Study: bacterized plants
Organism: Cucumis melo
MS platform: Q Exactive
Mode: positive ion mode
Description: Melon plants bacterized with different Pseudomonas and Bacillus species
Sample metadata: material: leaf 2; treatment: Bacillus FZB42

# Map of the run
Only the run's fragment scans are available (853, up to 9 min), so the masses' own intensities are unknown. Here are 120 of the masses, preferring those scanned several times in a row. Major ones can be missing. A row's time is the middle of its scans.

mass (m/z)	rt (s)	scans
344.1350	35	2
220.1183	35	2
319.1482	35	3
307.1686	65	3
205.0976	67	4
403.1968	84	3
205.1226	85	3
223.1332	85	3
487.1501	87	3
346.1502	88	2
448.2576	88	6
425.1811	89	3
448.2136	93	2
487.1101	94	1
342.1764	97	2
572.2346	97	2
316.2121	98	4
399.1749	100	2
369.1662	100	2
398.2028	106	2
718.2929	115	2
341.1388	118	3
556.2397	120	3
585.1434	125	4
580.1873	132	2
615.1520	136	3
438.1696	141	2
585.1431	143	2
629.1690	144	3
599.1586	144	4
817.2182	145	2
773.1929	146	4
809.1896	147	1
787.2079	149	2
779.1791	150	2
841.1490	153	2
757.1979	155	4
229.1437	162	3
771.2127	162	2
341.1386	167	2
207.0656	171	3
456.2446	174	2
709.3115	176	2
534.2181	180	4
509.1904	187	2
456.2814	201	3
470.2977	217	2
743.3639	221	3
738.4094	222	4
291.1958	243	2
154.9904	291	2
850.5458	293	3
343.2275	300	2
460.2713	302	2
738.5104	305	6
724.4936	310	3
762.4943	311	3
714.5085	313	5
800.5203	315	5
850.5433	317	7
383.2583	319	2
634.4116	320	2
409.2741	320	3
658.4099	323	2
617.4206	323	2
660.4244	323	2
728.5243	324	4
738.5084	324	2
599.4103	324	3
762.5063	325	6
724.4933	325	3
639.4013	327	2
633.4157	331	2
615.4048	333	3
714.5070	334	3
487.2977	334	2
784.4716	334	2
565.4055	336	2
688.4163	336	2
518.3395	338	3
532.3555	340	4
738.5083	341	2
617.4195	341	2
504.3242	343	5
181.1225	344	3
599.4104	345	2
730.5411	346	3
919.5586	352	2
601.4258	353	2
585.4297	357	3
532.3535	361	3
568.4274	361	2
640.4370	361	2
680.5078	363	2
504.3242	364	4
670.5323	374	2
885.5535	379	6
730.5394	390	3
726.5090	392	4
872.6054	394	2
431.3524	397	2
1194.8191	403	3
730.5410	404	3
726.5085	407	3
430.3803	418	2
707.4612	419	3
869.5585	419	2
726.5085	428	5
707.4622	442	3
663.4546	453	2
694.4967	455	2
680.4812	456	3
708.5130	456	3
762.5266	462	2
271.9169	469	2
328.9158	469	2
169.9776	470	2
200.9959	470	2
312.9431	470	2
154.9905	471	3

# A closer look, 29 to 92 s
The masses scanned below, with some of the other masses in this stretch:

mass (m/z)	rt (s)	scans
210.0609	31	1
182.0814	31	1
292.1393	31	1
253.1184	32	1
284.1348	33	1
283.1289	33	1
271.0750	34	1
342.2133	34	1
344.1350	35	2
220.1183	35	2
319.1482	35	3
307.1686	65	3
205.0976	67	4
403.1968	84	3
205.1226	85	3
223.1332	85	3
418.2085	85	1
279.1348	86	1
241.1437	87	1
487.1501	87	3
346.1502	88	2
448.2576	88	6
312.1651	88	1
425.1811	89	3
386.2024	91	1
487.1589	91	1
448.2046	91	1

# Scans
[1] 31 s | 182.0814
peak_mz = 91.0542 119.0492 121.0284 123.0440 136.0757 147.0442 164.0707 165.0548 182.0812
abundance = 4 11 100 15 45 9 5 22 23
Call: Ion formula C9H12NO3+; adduct and structure open. Confidence 1.00.
Peak assignments: 119.0492 C8H7O+ (CH5NO2 lost) | 121.0284 C7H5O2+ (C2H7NO lost) | 123.0440 C7H7O2+ (C2H5NO lost) | 136.0757 C8H10NO+ (CH2O2 lost) | 147.0442 C9H7O2+ (H2O + NH3 lost) | 164.0707 C9H10NO2+ (H2O lost) | 165.0548 C9H9O3+ (NH3 lost) | 182.0812 C9H12NO3+ (precursor)

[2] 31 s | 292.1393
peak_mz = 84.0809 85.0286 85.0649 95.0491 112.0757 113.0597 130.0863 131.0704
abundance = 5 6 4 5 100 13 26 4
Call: Ion formula C12H22NO7+; adduct and structure open. Confidence 1.00.
Peak assignments: 84.0809 C5H10N+ | 85.0286 C4H5O2+ | 85.0649 C5H9O+ | 95.0491 C6H7O+ | 112.0757 C6H10NO+ | 113.0597 C6H9O2+ | 130.0863 C6H12NO2+

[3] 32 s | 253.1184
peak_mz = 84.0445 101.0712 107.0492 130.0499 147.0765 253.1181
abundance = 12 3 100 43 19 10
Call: C12H17N2O4+; most likely C12H16N2O4 as [M+H]+. No structure assigned. Confidence 0.99. Class: Carboxylic acids and derivatives.
Structure candidates for C12H16N2O4 [M+H]+, most likely first: NC(CCC(=O)NCc1ccc(O)cc1)C(=O)O 0.42 | NC(CCC(=O)NCc1ccccc1O)C(=O)O 0.07 | none of these 0.51
Peak assignments: 84.0445 C4H6NO+ | 107.0492 C7H7O+ | 130.0499 C5H8NO3+ | 147.0765 C5H11N2O3+ | 253.1181 C12H17N2O4+ (precursor)

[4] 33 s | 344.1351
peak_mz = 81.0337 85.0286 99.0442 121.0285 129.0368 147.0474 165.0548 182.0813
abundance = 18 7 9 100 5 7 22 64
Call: C15H22NO8+; most likely C15H21NO8 as [M+H]+. No structure assigned. Confidence 0.98.
Structure candidates for C15H21NO8 [M+H]+, most likely first: O=C(NCCO)c1ccccc1OC1OC(CO)C(O)C(O)C1O (in silico) 0.11 | none of these 0.89
Peak assignments: 81.0337 C5H5O+ | 85.0286 C4H5O2+ | 99.0442 C5H7O2+ | 121.0285 C7H5O2+ | 165.0548 C9H9O3+ | 182.0813 C9H12NO3+

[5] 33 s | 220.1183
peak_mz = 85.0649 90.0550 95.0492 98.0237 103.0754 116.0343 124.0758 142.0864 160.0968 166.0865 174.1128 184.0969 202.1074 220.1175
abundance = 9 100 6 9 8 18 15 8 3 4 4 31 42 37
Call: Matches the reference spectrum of pantothenic acid. Formula C9H17NO5, ion [M+H]+, structure N(CCC(=O)O)C(=O)C(O)C(C)(C)CO. Belongs to Organic oxygen compounds > Organooxygen compounds.
Peak assignments: 85.0649 C5H9O+ | 90.0550 C3H8NO2+ | 95.0492 C6H7O+ | 98.0237 C4H4NO2+ | 103.0754 C5H11O2+ | 116.0343 C4H6NO3+ | 124.0758 C7H10NO+ | 142.0864 C7H12NO2+ (C2H6O3 lost) | 160.0968 C7H14NO3+ (C2H4O2 lost) | 166.0865 C9H12NO2+ (3 H2O lost) | 174.1128 C8H16NO3+ (CH2O2 lost) | 184.0969 C9H14NO3+ (2 H2O lost) | 202.1074 C9H16NO4+ (H2O lost) | 220.1175 C9H18NO5+ (precursor)

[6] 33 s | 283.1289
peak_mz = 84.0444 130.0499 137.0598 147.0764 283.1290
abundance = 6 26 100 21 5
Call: C13H19N2O5+; most likely C13H18N2O5 as [M+H]+. No structure assigned. Confidence 1.00. Class: Carboxylic acids and derivatives.
Structure candidates for C13H18N2O5 [M+H]+, most likely first: COc1cc(CNC(CCC(N)=O)C(=O)O)ccc1O 0.13 | COc1cc(CNC(=O)CCC(N)C(=O)O)ccc1O (in silico) 0.06 | none of these 0.81
Peak assignments: 84.0444 C4H6NO+ | 130.0499 C5H8NO3+ | 137.0598 C8H9O2+ | 147.0764 C5H11N2O3+ | 283.1290 C13H19N2O5+ (precursor)

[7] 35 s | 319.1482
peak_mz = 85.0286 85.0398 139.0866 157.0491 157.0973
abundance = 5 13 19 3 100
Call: Low-mass fragments fit 157.0973 C7H13N2O2+, 139.0866 C7H11N2O+, 85.0398 C3H5N2O+. Tentative formulas, best first: C17H23N2O2S+ 0.32. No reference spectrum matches.

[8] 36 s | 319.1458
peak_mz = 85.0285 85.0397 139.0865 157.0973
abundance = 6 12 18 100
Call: Low-mass fragments fit 157.0973 C7H13N2O2+, 139.0865 C7H11N2O+, 85.0397 C3H5N2O+, 85.0285 C4H5O2+. No confident formula. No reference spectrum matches.

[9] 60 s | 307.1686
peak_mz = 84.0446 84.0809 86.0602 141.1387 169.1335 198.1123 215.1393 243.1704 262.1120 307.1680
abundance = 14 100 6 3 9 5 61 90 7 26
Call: Tentative formulas, best first: C13H27N2O4S+ 0.82. The first would be C13H26N2O4S as [M+H]+. Assuming C13H27N2O4S+: fragments: 262.1120 C11H20NO4S+, 243.1704 C12H23N2O3+, 215.1393 C10H19N2O3+, 198.1123 C10H16NO3+, 169.1335 C9H17N2O+, 86.0602 C4H8NO+, 84.0809 C5H10N+, 84.0446 C4H6NO+. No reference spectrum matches.

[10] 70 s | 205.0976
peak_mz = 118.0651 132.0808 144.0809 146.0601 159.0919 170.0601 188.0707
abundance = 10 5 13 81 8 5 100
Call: Level 2: Tryptophan | C11H12N2O2 | [M+H]+ | c1ccc2[nH]cc(CC(N)C(=O)O)c2c1 Could also be O=C(O)CNCc1c[nH]c2ccccc12. Belongs to Organoheterocyclic compounds > Indoles and derivatives.
Peak assignments: 118.0651 C8H8N+ (C3H5NO2 lost) | 132.0808 C9H10N+ (C2H3NO2 lost) | 144.0809 C10H10N+ (CH3NO2 lost) | 146.0601 C9H8NO+ (C2H5NO lost) | 159.0919 C10H11N2+ (CH2O2 lost) | 170.0601 C11H8NO+ (H2O + NH3 lost) | 188.0707 C11H10NO2+ (NH3 lost)

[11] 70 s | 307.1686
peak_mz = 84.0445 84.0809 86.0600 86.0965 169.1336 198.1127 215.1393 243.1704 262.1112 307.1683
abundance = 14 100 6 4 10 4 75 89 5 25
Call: Tentative formulas, best first: C13H27N2O4S+ 0.84. The first would be C13H26N2O4S as [M+H]+. Assuming C13H27N2O4S+: fragment formulas: 262.1112 C11H20NO4S+, 243.1704 C12H23N2O3+, 215.1393 C10H19N2O3+, 169.1336 C9H17N2O+, 86.0600 C4H8NO+, 84.0809 C5H10N+, 84.0445 C4H6NO+. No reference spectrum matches.

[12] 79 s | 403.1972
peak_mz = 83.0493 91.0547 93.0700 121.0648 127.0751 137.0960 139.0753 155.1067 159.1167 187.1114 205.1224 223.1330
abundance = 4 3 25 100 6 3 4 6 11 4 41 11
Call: C19H31O9+; most likely C19H30O9 as [M+H]+. No structure assigned. Confidence 0.84.
Peak assignments: 83.0493 C5H7O+ | 93.0700 C7H9+ | 121.0648 C8H9O+ | 127.0751 C7H11O2+ | 155.1067 C9H15O2+ | 159.1167 C12H15+ | 205.1224 C13H17O2+ | 223.1330 C13H19O3+

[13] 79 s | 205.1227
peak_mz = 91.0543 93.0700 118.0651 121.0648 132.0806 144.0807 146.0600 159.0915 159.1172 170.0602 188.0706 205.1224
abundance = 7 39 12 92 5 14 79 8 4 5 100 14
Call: Ion formula C13H17O2+; adduct and structure open. A better scan would help confirm this. Some main peaks are unassigned, so the spectrum may be mixed.

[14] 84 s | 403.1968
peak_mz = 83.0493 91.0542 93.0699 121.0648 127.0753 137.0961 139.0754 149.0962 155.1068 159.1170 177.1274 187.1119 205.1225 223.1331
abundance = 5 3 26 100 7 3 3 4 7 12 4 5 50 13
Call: C19H31O9+; most likely C19H30O9 as [M+H]+. No structure assigned. Confidence 0.84.
Peak assignments: 83.0493 C5H7O+ | 93.0699 C7H9+ | 121.0648 C8H9O+ | 127.0753 C7H11O2+ | 155.1068 C9H15O2+ | 159.1170 C12H15+ | 177.1274 C12H17O+ | 187.1119 C13H15O+ | 205.1225 C13H17O2+ | 223.1331 C13H19O3+

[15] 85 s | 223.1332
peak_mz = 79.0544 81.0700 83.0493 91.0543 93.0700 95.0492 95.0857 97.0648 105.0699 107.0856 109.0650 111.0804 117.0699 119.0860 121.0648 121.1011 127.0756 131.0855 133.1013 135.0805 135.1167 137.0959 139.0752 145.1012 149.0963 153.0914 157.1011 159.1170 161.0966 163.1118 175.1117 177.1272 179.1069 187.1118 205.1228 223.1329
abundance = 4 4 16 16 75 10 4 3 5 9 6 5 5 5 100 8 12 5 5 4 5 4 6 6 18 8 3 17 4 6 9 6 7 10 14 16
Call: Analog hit: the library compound | CC(=O)CCCCC(=O)CCCCC(=O)O | [M+H-H2O]+ | delta +12.0000 | +C. Ion formula C13H19O3+. The link is tentative.
Peak assignments: 79.0544 C6H7+ | 81.0700 C6H9+ | 83.0493 C5H7O+ | 91.0543 C7H7+ | 93.0700 C7H9+ | 95.0492 C6H7O+ | 95.0857 C7H11+ | 97.0648 C6H9O+ | 105.0699 C8H9+ | 107.0856 C8H11+ | 109.0650 C7H9O+ | 111.0804 C7H11O+ | 117.0699 C9H9+ | 119.0860 C9H11+ | 121.0648 C8H9O+ | 121.1011 C9H13+ | 127.0756 C7H11O2+ (C6H8O lost) | 131.0855 C10H11+ (C3H8O3 lost) | 133.1013 C10H13+ (C3H6O3 lost) | 135.0805 C9H11O+ (C4H8O2 lost) | 139.0752 C8H11O2+ (C5H8O lost) | 145.1012 C11H13+ (C2H6O3 lost) | 153.0914 C9H13O2+ (C4H6O lost) | 157.1011 C12H13+ | 159.1170 C12H15+ (CH2O2 + H2O lost) | 163.1118 C11H15O+ (C2H4O2 lost) | 175.1117 C12H15O+ (CH4O2 lost) | 177.1272 C12H17O+ (CH2O2 lost) | 187.1118 C13H15O+ (2 H2O lost) | 205.1228 C13H17O2+ (H2O lost) | 223.1329 C13H19O3+ (precursor)

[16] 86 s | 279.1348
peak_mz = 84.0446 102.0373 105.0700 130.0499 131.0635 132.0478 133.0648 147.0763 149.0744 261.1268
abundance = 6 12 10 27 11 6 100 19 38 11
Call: C14H19N2O4+; most likely C14H18N2O4 as [M+H]+. No structure assigned. Confidence 0.98. Class: Carboxylic acids and derivatives.
Structure candidates for C14H18N2O4 [M+H]+, most likely first: NC(=O)CCC(NCC=Cc1ccc(O)cc1)C(=O)O (in silico) 0.08 | NC(CCC(=O)NC1CCOc2ccccc21)C(=O)O (in silico) 0.05 | none of these 0.87
Peak assignments: 84.0446 C4H6NO+ | 105.0700 C8H9+ | 130.0499 C5H8NO3+ | 133.0648 C9H9O+ | 147.0763 C5H11N2O3+

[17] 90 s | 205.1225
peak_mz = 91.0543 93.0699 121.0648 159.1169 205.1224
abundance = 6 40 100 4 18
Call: Ion formula C13H17O2+; adduct and structure open. Confidence 1.00.
Peak assignments: 91.0543 C7H7+ | 93.0699 C7H9+ | 121.0648 C8H9O+ (C5H8O lost) | 159.1169 C12H15+ (CH2O2 lost) | 205.1224 C13H17O2+ (precursor)

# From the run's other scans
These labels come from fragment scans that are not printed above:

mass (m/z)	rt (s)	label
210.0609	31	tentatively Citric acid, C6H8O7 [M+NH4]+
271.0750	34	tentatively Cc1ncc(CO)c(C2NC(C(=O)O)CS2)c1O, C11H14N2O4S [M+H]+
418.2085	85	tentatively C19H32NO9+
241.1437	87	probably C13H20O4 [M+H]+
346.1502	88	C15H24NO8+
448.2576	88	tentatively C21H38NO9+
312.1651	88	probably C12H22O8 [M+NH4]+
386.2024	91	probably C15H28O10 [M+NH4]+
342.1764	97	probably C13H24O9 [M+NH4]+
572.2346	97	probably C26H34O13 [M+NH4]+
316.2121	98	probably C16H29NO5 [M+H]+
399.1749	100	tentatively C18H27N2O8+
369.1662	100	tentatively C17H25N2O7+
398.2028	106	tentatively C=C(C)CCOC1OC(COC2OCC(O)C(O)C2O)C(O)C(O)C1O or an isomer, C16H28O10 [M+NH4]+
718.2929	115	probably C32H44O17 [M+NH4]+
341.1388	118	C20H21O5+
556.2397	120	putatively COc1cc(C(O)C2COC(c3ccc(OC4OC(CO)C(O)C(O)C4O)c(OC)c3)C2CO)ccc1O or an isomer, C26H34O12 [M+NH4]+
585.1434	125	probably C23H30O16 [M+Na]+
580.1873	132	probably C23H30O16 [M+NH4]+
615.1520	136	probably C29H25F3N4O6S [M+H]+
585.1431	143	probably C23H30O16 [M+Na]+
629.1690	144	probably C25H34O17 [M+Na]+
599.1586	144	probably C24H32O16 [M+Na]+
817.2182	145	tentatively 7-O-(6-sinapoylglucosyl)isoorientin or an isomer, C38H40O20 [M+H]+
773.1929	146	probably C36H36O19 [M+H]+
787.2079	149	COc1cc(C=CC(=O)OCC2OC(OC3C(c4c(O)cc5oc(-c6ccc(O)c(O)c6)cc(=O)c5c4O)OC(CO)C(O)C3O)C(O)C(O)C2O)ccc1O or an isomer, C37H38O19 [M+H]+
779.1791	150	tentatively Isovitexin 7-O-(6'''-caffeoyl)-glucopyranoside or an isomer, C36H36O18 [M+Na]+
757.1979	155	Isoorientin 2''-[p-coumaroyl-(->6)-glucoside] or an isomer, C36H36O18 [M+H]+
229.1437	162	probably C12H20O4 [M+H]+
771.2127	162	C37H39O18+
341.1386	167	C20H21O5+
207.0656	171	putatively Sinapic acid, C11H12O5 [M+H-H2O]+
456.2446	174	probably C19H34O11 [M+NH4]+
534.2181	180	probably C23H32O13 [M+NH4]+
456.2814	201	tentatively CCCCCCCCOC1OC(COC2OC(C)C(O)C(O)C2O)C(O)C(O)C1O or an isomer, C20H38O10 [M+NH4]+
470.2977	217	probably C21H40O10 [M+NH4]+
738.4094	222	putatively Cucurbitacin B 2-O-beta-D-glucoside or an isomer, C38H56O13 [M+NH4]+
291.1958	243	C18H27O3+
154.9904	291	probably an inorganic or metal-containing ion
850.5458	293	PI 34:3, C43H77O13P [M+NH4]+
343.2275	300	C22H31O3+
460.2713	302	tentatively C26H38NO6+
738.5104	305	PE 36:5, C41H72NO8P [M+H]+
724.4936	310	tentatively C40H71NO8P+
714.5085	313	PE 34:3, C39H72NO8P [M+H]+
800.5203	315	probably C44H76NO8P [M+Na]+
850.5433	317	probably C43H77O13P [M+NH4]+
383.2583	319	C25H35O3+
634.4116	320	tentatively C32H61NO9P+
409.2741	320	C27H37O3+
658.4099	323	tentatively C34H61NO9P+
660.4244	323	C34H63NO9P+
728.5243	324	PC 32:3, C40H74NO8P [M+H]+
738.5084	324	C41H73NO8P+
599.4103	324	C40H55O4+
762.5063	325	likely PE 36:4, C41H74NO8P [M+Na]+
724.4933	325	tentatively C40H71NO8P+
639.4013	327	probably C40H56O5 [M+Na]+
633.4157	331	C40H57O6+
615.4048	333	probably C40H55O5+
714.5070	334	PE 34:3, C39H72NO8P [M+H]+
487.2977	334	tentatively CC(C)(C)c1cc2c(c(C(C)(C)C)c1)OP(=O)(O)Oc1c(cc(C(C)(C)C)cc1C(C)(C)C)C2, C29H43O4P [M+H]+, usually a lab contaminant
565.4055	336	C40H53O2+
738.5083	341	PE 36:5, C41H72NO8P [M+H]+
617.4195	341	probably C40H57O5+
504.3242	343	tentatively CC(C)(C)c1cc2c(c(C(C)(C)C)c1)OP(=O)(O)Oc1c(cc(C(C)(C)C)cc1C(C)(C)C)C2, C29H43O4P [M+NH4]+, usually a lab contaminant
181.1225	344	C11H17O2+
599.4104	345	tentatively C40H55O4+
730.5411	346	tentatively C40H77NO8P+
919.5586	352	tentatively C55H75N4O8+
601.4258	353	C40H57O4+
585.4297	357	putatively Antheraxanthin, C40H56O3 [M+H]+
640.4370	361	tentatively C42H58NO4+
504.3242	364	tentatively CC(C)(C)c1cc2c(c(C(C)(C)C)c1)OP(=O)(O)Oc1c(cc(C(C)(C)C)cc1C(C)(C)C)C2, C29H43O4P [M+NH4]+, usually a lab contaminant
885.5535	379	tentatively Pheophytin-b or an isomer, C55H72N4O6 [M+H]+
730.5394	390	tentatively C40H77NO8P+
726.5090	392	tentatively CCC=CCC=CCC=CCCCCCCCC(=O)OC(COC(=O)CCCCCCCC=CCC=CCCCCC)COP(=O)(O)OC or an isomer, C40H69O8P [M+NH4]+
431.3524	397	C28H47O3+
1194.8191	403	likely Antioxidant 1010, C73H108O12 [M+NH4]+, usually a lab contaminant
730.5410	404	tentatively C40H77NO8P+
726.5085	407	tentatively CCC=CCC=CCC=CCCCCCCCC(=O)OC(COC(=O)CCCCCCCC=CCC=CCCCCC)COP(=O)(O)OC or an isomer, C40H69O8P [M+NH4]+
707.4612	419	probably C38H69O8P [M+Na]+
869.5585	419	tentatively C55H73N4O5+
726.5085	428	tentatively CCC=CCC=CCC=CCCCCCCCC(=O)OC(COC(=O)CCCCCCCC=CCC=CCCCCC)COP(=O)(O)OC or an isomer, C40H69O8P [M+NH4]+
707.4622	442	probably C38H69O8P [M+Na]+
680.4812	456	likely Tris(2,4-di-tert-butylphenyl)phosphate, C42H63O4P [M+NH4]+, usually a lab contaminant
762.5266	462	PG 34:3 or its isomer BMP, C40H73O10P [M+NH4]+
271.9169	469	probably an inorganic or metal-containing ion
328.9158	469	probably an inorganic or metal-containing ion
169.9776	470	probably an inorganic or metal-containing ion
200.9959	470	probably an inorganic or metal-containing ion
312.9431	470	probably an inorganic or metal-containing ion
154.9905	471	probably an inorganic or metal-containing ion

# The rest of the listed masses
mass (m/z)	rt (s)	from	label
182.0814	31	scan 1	C9H12NO3+
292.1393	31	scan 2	C12H22NO7+
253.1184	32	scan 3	probably C12H16N2O4 [M+H]+
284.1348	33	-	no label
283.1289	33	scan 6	probably C13H18N2O5 [M+H]+
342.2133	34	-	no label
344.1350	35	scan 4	probably C15H21NO8 [M+H]+
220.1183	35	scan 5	putatively pantothenic acid, C9H17NO5 [M+H]+
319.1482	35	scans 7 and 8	no label
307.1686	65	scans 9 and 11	no label
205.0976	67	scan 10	putatively Tryptophan or an isomer, C11H12N2O2 [M+H]+
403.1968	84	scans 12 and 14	probably C19H30O9 [M+H]+
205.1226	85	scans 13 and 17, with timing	probably [M+H-2H2O]+ of the molecule that gives 241.1437 (C13H20O4)
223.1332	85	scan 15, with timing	probably [M+H-H2O]+ of the molecule that gives 241.1437 (C13H20O4)
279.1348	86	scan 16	probably C14H18N2O4 [M+H]+
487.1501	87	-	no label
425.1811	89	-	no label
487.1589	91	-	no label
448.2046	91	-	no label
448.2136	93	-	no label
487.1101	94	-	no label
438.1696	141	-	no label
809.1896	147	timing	probably [M+Na]+ of the molecule that gives 787.2079 (C37H38O19)
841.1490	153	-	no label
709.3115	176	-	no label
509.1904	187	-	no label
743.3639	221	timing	probably [M+Na]+ of the molecule that gives 738.4094 (putatively Cucurbitacin B 2-O-beta-D-glucoside or an isomer)
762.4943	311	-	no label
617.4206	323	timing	probably [M+H]+ of the molecule that gives 639.4013 (C40H56O5)
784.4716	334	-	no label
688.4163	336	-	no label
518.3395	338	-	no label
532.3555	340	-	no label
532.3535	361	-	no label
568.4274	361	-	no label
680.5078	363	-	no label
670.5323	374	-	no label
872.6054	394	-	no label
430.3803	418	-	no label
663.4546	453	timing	probably [M+H]+ of the molecule that gives 680.4812 (likely Tris(2,4-di-tert-butylphenyl)phosphate), usually a lab contaminant
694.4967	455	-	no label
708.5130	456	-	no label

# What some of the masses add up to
- At 87 s, 3 masses probably come from one molecule, C13H20O4: 241.1437 [M+H]+, 223.1332 [M+H-H2O]+ and 205.1226 [M+H-2H2O]+.
- At 149 s, 2 masses probably come from one molecule, COc1cc(C=CC(=O)OCC2OC(OC3C(c4c(O)cc5oc(-c6ccc(O)c(O)c6)cc(=O)c5c4O)OC(CO)C(O)C3O)C(O)C(O)C2O)ccc1O or an isomer (C37H38O19): 787.2079 [M+H]+ and 809.1896 [M+Na]+.
- At 222 s, 2 masses probably come from one molecule, putatively Cucurbitacin B 2-O-beta-D-glucoside or an isomer (C38H56O13): 738.4094 [M+NH4]+ and 743.3639 [M+Na]+.
- At 327 s, 2 masses probably come from one molecule, C40H56O5: 639.4013 [M+Na]+ and 617.4206 [M+H]+.
- At 456 s, 2 masses probably come from one molecule, likely Tris(2,4-di-tert-butylphenyl)phosphate (C42H63O4P), usually a lab contaminant: 680.4812 [M+NH4]+ and 663.4546 [M+H]+.